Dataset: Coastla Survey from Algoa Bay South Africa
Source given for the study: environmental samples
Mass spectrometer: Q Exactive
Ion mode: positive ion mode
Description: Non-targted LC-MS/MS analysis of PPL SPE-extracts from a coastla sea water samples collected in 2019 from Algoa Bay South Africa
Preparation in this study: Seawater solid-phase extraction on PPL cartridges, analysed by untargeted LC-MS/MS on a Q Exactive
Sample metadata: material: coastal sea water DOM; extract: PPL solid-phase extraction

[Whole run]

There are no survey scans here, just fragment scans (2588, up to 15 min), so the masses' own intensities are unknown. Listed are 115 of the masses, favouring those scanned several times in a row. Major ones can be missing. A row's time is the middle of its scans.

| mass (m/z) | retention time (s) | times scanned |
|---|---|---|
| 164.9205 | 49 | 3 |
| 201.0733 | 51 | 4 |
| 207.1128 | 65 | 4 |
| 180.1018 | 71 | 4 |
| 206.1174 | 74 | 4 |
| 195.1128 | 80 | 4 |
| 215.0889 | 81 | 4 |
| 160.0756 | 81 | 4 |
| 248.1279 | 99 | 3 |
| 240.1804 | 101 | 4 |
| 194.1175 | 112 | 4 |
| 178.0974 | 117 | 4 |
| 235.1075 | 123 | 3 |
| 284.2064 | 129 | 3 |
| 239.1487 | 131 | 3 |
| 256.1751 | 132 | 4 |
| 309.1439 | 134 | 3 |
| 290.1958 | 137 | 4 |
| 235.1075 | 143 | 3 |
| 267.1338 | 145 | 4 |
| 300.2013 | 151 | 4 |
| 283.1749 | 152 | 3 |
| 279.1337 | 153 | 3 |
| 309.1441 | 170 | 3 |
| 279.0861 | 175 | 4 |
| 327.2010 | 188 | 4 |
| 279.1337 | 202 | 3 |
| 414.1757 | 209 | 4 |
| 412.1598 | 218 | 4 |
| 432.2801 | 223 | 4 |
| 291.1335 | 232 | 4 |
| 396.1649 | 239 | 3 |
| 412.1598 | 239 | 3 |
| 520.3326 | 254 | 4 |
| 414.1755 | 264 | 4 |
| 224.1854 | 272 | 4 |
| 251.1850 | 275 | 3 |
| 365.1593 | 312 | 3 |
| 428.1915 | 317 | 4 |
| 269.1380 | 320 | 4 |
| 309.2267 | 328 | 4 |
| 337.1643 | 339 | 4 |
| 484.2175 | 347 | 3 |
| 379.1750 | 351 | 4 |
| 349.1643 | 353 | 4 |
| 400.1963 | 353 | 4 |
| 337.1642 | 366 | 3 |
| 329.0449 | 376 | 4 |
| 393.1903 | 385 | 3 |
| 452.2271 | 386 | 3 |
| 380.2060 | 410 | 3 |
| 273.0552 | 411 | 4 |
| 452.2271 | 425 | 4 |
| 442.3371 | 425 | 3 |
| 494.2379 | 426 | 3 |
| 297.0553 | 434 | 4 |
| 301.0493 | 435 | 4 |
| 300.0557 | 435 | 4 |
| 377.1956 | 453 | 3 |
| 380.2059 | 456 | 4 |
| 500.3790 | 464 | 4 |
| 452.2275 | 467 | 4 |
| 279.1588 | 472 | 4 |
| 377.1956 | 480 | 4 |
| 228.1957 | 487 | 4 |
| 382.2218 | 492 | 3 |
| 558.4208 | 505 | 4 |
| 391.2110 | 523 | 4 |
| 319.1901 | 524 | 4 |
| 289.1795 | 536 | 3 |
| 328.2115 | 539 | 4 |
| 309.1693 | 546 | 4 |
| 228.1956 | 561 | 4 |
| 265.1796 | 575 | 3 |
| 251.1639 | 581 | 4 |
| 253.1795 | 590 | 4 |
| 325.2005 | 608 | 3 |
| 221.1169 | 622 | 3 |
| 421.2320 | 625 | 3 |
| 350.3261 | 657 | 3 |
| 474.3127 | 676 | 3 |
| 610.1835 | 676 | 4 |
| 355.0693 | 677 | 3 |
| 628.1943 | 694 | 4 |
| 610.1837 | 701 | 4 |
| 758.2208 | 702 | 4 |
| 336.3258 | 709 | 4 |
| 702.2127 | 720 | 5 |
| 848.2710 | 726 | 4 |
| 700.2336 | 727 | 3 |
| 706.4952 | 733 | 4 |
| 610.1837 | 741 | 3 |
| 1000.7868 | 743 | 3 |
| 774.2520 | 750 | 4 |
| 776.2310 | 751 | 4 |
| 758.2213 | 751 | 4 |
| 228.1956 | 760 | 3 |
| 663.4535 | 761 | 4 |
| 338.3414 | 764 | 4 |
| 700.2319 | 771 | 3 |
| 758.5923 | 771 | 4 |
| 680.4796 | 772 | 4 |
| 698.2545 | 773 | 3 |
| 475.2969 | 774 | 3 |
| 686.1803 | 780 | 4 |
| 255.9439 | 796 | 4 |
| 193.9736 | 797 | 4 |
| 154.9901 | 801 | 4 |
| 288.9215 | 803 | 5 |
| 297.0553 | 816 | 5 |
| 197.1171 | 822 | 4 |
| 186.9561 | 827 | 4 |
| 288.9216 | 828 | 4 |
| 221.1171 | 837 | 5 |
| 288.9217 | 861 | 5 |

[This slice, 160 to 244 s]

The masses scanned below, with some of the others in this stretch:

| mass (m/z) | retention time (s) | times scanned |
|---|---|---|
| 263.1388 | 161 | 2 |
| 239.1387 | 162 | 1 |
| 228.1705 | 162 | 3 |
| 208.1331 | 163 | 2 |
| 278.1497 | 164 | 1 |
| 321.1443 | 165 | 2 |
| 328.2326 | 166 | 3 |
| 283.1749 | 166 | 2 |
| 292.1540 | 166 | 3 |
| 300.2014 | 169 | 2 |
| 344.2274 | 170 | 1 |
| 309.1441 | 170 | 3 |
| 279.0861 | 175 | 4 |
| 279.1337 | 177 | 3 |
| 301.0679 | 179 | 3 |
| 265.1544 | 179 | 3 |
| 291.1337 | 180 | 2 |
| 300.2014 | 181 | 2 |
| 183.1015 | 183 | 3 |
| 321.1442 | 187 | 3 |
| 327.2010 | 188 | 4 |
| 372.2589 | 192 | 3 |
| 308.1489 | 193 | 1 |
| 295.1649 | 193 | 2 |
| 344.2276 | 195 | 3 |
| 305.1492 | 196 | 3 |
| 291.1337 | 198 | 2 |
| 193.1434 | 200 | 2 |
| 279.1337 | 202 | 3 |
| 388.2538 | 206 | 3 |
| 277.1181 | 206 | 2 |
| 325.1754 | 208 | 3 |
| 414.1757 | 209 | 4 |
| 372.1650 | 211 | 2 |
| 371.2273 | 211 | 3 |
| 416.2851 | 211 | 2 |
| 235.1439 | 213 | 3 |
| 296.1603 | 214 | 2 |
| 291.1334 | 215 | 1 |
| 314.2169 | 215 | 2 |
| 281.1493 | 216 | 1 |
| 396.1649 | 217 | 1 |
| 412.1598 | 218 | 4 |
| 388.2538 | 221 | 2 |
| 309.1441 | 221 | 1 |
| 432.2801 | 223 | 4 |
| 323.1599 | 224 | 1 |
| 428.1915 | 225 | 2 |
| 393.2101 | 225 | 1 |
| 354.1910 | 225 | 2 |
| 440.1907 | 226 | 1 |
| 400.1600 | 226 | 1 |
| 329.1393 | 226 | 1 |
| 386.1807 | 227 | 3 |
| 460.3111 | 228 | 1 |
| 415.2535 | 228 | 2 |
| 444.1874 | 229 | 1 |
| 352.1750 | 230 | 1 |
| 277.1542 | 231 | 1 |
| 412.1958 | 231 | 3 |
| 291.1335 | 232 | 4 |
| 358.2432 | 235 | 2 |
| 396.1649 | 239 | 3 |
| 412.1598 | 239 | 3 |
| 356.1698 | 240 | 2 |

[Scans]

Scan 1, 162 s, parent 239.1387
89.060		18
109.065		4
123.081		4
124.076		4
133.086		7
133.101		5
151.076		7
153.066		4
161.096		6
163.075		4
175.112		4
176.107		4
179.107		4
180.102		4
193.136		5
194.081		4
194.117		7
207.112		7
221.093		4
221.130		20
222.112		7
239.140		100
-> Losses from the precursor: H2O to 221.130, CH3NO to 194.117, C2H7N to 194.081. Likely formula C12H18N2O3 ([M+H]+, ion C12H19N2O3+).
Possible structures for C12H18N2O3 [M+H]+ (probability):
- Secobarbital, C=CCC1(C(C)CCC)C(O)=NC(=O)N=C1O (0.44)
- CCC1(C(C)=CC(C)C)C(=O)NC(=O)NC1=O (0.05)
- 5-(3-methylbutyl)-5-prop-2-enyl-1,3-diazinane-2,4,6-trione, C=CCC1(CCC(C)C)C(=O)N=C(O)NC1=O (0.04)
- CC=C(C)CC1(C(C)C)C(=O)NC(=O)NC1=O (0.03)
- none of these (0.44)

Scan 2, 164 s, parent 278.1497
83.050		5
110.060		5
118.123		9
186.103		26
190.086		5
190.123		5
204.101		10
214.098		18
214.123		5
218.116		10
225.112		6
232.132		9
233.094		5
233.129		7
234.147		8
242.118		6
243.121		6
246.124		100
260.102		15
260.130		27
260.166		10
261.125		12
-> Losses from the precursor: NH3 to 261.125, CH4O to 246.124. Formula candidates: C14H20N3O3+, score 0.93. Top candidate: [M+H]+ of C14H19N3O3. Assuming C14H20N3O3+: peaks explained: 246.124 C13H16N3O2+, 214.098 C12H12N3O+, 186.103 C11H12N3+. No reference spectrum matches.

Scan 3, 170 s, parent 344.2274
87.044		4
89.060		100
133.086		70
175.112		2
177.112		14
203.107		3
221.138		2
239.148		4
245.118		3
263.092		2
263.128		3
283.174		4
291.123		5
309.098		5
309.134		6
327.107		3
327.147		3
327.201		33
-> Losses from the precursor: NH3 to 327.201. [M+NH4]+ of C14H30O8; probably heptaethylene glycol, OCCOCCOCCOCCOCCOCCOCCO or a near isomer.
Possible structures for C14H30O8 [M+NH4]+ (probability):
- heptaethylene glycol, OCCOCCOCCOCCOCCOCCOCCO (0.14)
- none of these (0.86)

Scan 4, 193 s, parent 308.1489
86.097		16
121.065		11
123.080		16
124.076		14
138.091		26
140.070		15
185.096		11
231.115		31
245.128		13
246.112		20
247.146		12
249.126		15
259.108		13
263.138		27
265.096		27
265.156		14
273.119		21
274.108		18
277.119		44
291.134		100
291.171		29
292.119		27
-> Tentative composition C16H22NO5+. Some main peaks are unassigned, so the spectrum may be mixed.

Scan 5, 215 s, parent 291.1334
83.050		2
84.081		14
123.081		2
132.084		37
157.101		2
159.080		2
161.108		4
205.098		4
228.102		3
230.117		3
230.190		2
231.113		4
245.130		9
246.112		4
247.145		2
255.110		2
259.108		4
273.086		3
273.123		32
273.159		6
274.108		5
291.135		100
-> Losses from the precursor: NH3 to 274.108, H2O to 273.123, CH4O to 259.108, CH3NO to 246.112. Tentative composition C15H19N2O4+.

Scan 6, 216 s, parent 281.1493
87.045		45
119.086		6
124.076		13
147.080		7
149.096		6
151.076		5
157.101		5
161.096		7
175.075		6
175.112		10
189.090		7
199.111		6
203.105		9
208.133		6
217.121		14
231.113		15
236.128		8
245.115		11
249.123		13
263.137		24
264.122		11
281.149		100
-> Losses from the precursor: CH4O to 249.123, CH3NO to 236.128. Tentative composition C14H21N2O4+.

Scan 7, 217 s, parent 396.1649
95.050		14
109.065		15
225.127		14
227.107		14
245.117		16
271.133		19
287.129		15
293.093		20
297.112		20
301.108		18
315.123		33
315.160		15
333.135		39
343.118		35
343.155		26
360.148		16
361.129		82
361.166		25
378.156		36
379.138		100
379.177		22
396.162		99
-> Losses from the precursor: H2O to 378.156, H2O + NH3 to 361.129. Low-mass fragments fit 109.065 C7H9O+, 95.050 C6H7O+. Formula: undetermined. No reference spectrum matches.

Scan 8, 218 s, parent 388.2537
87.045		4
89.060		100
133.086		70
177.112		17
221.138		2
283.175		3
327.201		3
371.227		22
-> [M+NH4]+ of C16H34O9: Octaethylene glycol, OCCOCCOCCOCCOCCOCCOCCOCCO. Class: Organooxygen compounds.
Possible structures for C16H34O9 [M+NH4]+ (probability):
- Octaethylene glycol, OCCOCCOCCOCCOCCOCCOCCOCCO (0.91)
- none of these (0.09)

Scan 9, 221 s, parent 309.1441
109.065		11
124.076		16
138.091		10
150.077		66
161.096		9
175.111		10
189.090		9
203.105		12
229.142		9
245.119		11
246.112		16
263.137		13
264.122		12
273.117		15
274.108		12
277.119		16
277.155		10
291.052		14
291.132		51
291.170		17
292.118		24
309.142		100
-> Losses from the precursor: NH3 to 292.118, CH4O to 277.119, H2O + NH3 to 274.108, CH3NO to 264.122. Low-mass fragments fit 150.077 C6H8N5+, 138.091 C8H12NO+, 124.076 C7H10NO+, 109.065 C7H9O+. Formula: undetermined. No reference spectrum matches.

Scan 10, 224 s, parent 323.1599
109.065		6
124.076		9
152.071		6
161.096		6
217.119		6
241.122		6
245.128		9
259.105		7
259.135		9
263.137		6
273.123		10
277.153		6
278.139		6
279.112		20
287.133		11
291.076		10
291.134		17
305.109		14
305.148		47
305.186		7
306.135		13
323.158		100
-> Losses from the precursor: NH3 to 306.135, CH4O to 291.134, CH3NO to 278.139. Low-mass fragments fit 152.071 C8H10NO2+, 124.076 C7H10NO+, 109.065 C7H9O+. Formula: undetermined. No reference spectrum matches.

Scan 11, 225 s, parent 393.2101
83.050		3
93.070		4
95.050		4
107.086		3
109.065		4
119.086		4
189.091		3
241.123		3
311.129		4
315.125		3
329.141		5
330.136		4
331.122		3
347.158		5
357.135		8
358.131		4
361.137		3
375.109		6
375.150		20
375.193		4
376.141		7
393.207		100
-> Appears at about the same time as scan 8, and together they fit one molecule, C16H34O9, as [M+NH4]+ there and [M+Na]+ here. From this scan alone: Low-mass fragments fit 119.086 C9H11+, 109.065 C7H9O+, 107.086 C8H11+, 95.050 C6H7O+, 93.070 C7H9+. Formula: undetermined. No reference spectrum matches.

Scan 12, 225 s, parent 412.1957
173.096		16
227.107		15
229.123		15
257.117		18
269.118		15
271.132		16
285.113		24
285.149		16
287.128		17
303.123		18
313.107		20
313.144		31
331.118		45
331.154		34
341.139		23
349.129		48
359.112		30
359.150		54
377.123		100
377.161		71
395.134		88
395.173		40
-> Losses from the precursor: H2O + NH3 to 377.161. Likely formula C20H26O8 ([M+NH4]+, ion C20H30NO8+).

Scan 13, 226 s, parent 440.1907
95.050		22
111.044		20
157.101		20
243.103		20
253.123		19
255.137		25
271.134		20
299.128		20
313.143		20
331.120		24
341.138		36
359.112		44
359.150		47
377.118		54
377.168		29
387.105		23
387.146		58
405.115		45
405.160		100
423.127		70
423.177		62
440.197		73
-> Low-mass fragments fit 157.101 C12H13+, 111.044 C6H7O2+, 95.050 C6H7O+. Formula: undetermined. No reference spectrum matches.

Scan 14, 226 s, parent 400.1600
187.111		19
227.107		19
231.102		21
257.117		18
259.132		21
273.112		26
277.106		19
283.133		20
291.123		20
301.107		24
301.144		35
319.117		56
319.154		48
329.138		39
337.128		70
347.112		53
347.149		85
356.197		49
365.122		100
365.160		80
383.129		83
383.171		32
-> Assigned ions: 337.128 C17H21O7+, 301.107 C17H17O5+, 291.123 C16H19O5+, 273.112 C16H17O4+, 231.102 C14H15O3+, 227.107 C15H15O2+. Likely formula C18H22O9 ([M+NH4]+, ion C18H26NO9+).

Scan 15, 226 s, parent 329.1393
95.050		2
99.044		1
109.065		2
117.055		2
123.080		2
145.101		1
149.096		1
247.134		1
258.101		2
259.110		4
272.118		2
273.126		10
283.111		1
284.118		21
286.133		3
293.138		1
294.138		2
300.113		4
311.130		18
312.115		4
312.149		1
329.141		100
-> Losses from the precursor: H2O to 311.130, CH3NO to 284.118. Likely formula C20H16N4O ([M+H]+, ion C20H17N4O+).
Possible structures for C20H16N4O [M+H]+ (probability):
- O=C1NCCCc2[nH]c3c(ccc4cnc(-c5cccnc5)cc43)c21 (0.06)
- O=C1NCCc2c(-c3[nH]c4cccc5c4c3CN5)[nH]c3cccc1c23 (in silico) (0.05)
- Cn1ncc2c1CCc1c-2c2c(c3c1[nH]c1ccccc13)CNC2=O (0.04)
- none of these (0.85)

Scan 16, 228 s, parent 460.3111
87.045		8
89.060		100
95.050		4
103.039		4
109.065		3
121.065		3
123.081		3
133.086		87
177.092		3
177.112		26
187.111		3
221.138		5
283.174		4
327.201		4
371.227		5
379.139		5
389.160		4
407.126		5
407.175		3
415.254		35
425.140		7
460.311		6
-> Losses from the precursor: C2H7N to 415.254. [M+NH4]+ of C20H42O10; best candidate, uncertain: PEG-10EO, CCOCCOCCOCCOCCOCCOCCOCCOCCOCCO. Class: Organooxygen compounds.
Possible structures for C20H42O10 [M+NH4]+ (probability):
- PEG-10EO, CCOCCOCCOCCOCCOCCOCCOCCOCCOCCO (0.52)
- none of these (0.48)

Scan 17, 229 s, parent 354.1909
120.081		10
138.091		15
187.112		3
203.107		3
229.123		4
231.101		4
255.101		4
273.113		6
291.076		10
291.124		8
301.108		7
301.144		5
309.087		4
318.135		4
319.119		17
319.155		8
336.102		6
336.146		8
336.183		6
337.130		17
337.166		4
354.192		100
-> Losses from the precursor: NH3 to 337.166, H2O + NH3 to 319.155. Peaks explained: 291.124 C16H19O5+, 138.091 C8H12NO+, 120.081 C8H10N+. Likely formula C18H27NO6 ([M+H]+, ion C18H28NO6+).

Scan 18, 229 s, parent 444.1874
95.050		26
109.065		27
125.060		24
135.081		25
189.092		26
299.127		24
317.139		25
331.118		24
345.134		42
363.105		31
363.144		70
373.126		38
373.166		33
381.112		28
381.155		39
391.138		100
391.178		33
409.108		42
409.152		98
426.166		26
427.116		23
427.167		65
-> Likely metal adduct ion.

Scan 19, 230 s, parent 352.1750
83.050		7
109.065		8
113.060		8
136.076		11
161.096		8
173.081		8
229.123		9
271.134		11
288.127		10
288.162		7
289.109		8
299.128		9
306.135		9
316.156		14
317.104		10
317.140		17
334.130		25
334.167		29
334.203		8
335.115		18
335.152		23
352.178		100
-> Losses from the precursor: C2H6O to 306.135. Assigned product ions: 306.135 C16H20NO5+, 271.134 C17H19O3+, 229.123 C15H17O2+. Ion formula C18H26NO6+; adduct and structure open.

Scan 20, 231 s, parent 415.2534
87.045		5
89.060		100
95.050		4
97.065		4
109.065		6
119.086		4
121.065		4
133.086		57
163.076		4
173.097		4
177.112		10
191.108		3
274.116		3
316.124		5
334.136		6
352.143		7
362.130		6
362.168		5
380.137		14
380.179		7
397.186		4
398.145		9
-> Likely Nonaethylene glycol, OCCOCCOCCOCCOCCOCCOCCOCCOCCO (C18H38O10, [M+H]+).
Possible structures for C18H38O10 [M+H]+ (probability):
- Nonaethylene glycol, OCCOCCOCCOCCOCCOCCOCCOCCOCCO (0.83)
- none of these (0.17)

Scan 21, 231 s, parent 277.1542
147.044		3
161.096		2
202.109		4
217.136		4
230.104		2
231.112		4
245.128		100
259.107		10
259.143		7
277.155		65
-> Losses from the precursor: CH4O to 245.128. Tentative composition C15H21N2O3+.
Possible structures for C15H20N2O3 [M+H]+ (probability):
- COC12ONC(c3ccccc3O)C1N1CCC2CC1 (0.18)
- none of these (0.82)

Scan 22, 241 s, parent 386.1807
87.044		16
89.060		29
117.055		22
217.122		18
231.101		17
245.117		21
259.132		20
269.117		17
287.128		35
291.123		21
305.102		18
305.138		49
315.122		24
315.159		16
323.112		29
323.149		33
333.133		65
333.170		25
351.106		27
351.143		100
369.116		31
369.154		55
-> Losses from the precursor: NH3 to 369.154. Peaks explained: 369.154 C18H25O8+, 333.133 C18H21O6+, 305.138 C17H21O5+, 287.128 C17H19O4+. Likely formula C18H24O8 ([M+NH4]+, ion C18H28NO8+).

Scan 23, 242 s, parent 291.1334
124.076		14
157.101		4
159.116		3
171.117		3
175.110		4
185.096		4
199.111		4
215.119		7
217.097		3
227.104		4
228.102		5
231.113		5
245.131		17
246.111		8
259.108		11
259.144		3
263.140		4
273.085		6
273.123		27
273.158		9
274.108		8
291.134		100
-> Losses from the precursor: NH3 to 274.108, H2O to 273.123, CH4O to 259.108, C2H4O2 to 231.113. Assigned product ions: 259.108 C14H15N2O3+, 124.076 C7H10NO+. Ion formula C15H19N2O4+; adduct and structure open.

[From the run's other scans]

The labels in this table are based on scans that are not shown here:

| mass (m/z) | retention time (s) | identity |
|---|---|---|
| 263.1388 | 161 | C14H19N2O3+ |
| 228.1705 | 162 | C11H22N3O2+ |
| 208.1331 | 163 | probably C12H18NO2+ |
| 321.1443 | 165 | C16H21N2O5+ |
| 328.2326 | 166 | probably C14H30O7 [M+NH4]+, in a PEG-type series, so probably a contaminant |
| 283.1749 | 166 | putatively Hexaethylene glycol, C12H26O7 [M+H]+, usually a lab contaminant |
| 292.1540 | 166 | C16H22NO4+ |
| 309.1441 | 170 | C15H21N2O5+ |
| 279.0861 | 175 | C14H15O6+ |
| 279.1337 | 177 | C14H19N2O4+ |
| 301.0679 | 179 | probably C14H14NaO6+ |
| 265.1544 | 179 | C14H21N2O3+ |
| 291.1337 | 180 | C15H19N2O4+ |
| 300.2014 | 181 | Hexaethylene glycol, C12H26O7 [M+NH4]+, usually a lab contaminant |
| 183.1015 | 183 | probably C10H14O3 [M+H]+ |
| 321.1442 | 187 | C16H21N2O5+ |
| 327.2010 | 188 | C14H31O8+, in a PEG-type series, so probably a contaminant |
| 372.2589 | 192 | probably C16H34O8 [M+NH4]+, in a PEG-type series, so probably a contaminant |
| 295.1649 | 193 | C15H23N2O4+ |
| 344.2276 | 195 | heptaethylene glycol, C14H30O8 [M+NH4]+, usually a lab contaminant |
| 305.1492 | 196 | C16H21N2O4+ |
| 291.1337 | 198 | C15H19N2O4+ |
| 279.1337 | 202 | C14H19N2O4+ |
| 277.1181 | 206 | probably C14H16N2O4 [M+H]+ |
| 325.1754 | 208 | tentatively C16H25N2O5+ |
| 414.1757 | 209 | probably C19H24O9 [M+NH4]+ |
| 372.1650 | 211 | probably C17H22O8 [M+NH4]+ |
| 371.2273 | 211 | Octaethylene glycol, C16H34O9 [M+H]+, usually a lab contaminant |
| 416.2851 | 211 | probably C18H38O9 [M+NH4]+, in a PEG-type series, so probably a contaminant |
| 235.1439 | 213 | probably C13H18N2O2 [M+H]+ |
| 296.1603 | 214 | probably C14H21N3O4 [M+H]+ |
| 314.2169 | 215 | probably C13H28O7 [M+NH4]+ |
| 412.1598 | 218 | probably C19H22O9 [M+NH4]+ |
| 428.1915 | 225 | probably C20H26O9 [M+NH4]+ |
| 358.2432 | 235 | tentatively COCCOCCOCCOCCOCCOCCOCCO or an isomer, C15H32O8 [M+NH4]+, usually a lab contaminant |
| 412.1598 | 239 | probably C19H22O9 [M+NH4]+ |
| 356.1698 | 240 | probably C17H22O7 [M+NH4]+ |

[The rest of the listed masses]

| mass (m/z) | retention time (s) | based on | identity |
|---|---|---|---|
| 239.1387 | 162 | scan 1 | probably C12H18N2O3 [M+H]+ |
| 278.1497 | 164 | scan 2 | unknown |
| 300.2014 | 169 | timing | probably [M+NH4]+ of the molecule that gives 283.1749 (putatively Hexaethylene glycol), usually a lab contaminant |
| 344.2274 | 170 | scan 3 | likely heptaethylene glycol or an isomer, C14H30O8 [M+NH4]+, usually a lab contaminant |
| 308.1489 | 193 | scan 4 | tentatively C16H22NO5+ (the spectrum may be mixed) |
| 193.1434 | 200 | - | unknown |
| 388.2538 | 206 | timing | probably [M+NH4]+ of the molecule that gives 371.2273 (Octaethylene glycol), usually a lab contaminant |
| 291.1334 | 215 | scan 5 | tentatively C15H19N2O4+ |
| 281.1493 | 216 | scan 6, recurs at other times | tentatively C14H21N2O4+ (perhaps background, or a peak's tail) |
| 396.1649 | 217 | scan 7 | unknown |
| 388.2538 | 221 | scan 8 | Octaethylene glycol, C16H34O9 [M+NH4]+, usually a lab contaminant |
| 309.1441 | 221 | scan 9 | unknown |
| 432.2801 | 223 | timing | probably [M+NH4]+ of the molecule that gives 415.2535 (likely Nonaethylene glycol), usually a lab contaminant |
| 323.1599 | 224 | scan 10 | unknown |
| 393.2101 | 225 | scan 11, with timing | probably [M+Na]+ of the molecule that gives 388.2538 (Octaethylene glycol), usually a lab contaminant |
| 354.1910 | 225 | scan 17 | probably C18H27NO6 [M+H]+ |
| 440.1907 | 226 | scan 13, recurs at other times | unknown (perhaps background, or a peak's tail) |
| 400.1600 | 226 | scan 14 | probably C18H22O9 [M+NH4]+ |
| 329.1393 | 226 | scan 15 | probably C20H16N4O [M+H]+ |
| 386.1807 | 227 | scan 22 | probably C18H24O8 [M+NH4]+ |
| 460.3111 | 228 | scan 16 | tentatively PEG-10EO, C20H42O10 [M+NH4]+, usually a lab contaminant |
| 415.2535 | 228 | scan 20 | likely Nonaethylene glycol, C18H38O10 [M+H]+, usually a lab contaminant |
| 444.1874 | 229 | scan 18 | probably a metal adduct ion |
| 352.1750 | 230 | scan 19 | C18H26NO6+ |
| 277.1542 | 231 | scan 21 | tentatively C15H21N2O3+ |
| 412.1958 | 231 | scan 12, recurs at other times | probably C20H26O8 [M+NH4]+ (perhaps background, or a peak's tail) |
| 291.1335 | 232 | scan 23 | C15H19N2O4+ |
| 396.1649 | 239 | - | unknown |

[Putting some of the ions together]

- At 166 s, 2 masses probably come from one molecule, putatively Hexaethylene glycol (C12H26O7), usually a lab contaminant: 283.1749 [M+H]+ and 300.2014 [M+NH4]+.
- At 211 s, 2 masses probably come from one molecule, Octaethylene glycol (C16H34O9), usually a lab contaminant: 371.2273 [M+H]+ and 388.2538 [M+NH4]+.
- At 221 s, 2 masses probably come from one molecule, Octaethylene glycol (C16H34O9), usually a lab contaminant: 388.2538 [M+NH4]+ and 393.2101 [M+Na]+.
- At 228 s, 2 masses probably come from one molecule, likely Nonaethylene glycol (C18H38O10), usually a lab contaminant: 415.2535 [M+H]+ and 432.2801 [M+NH4]+.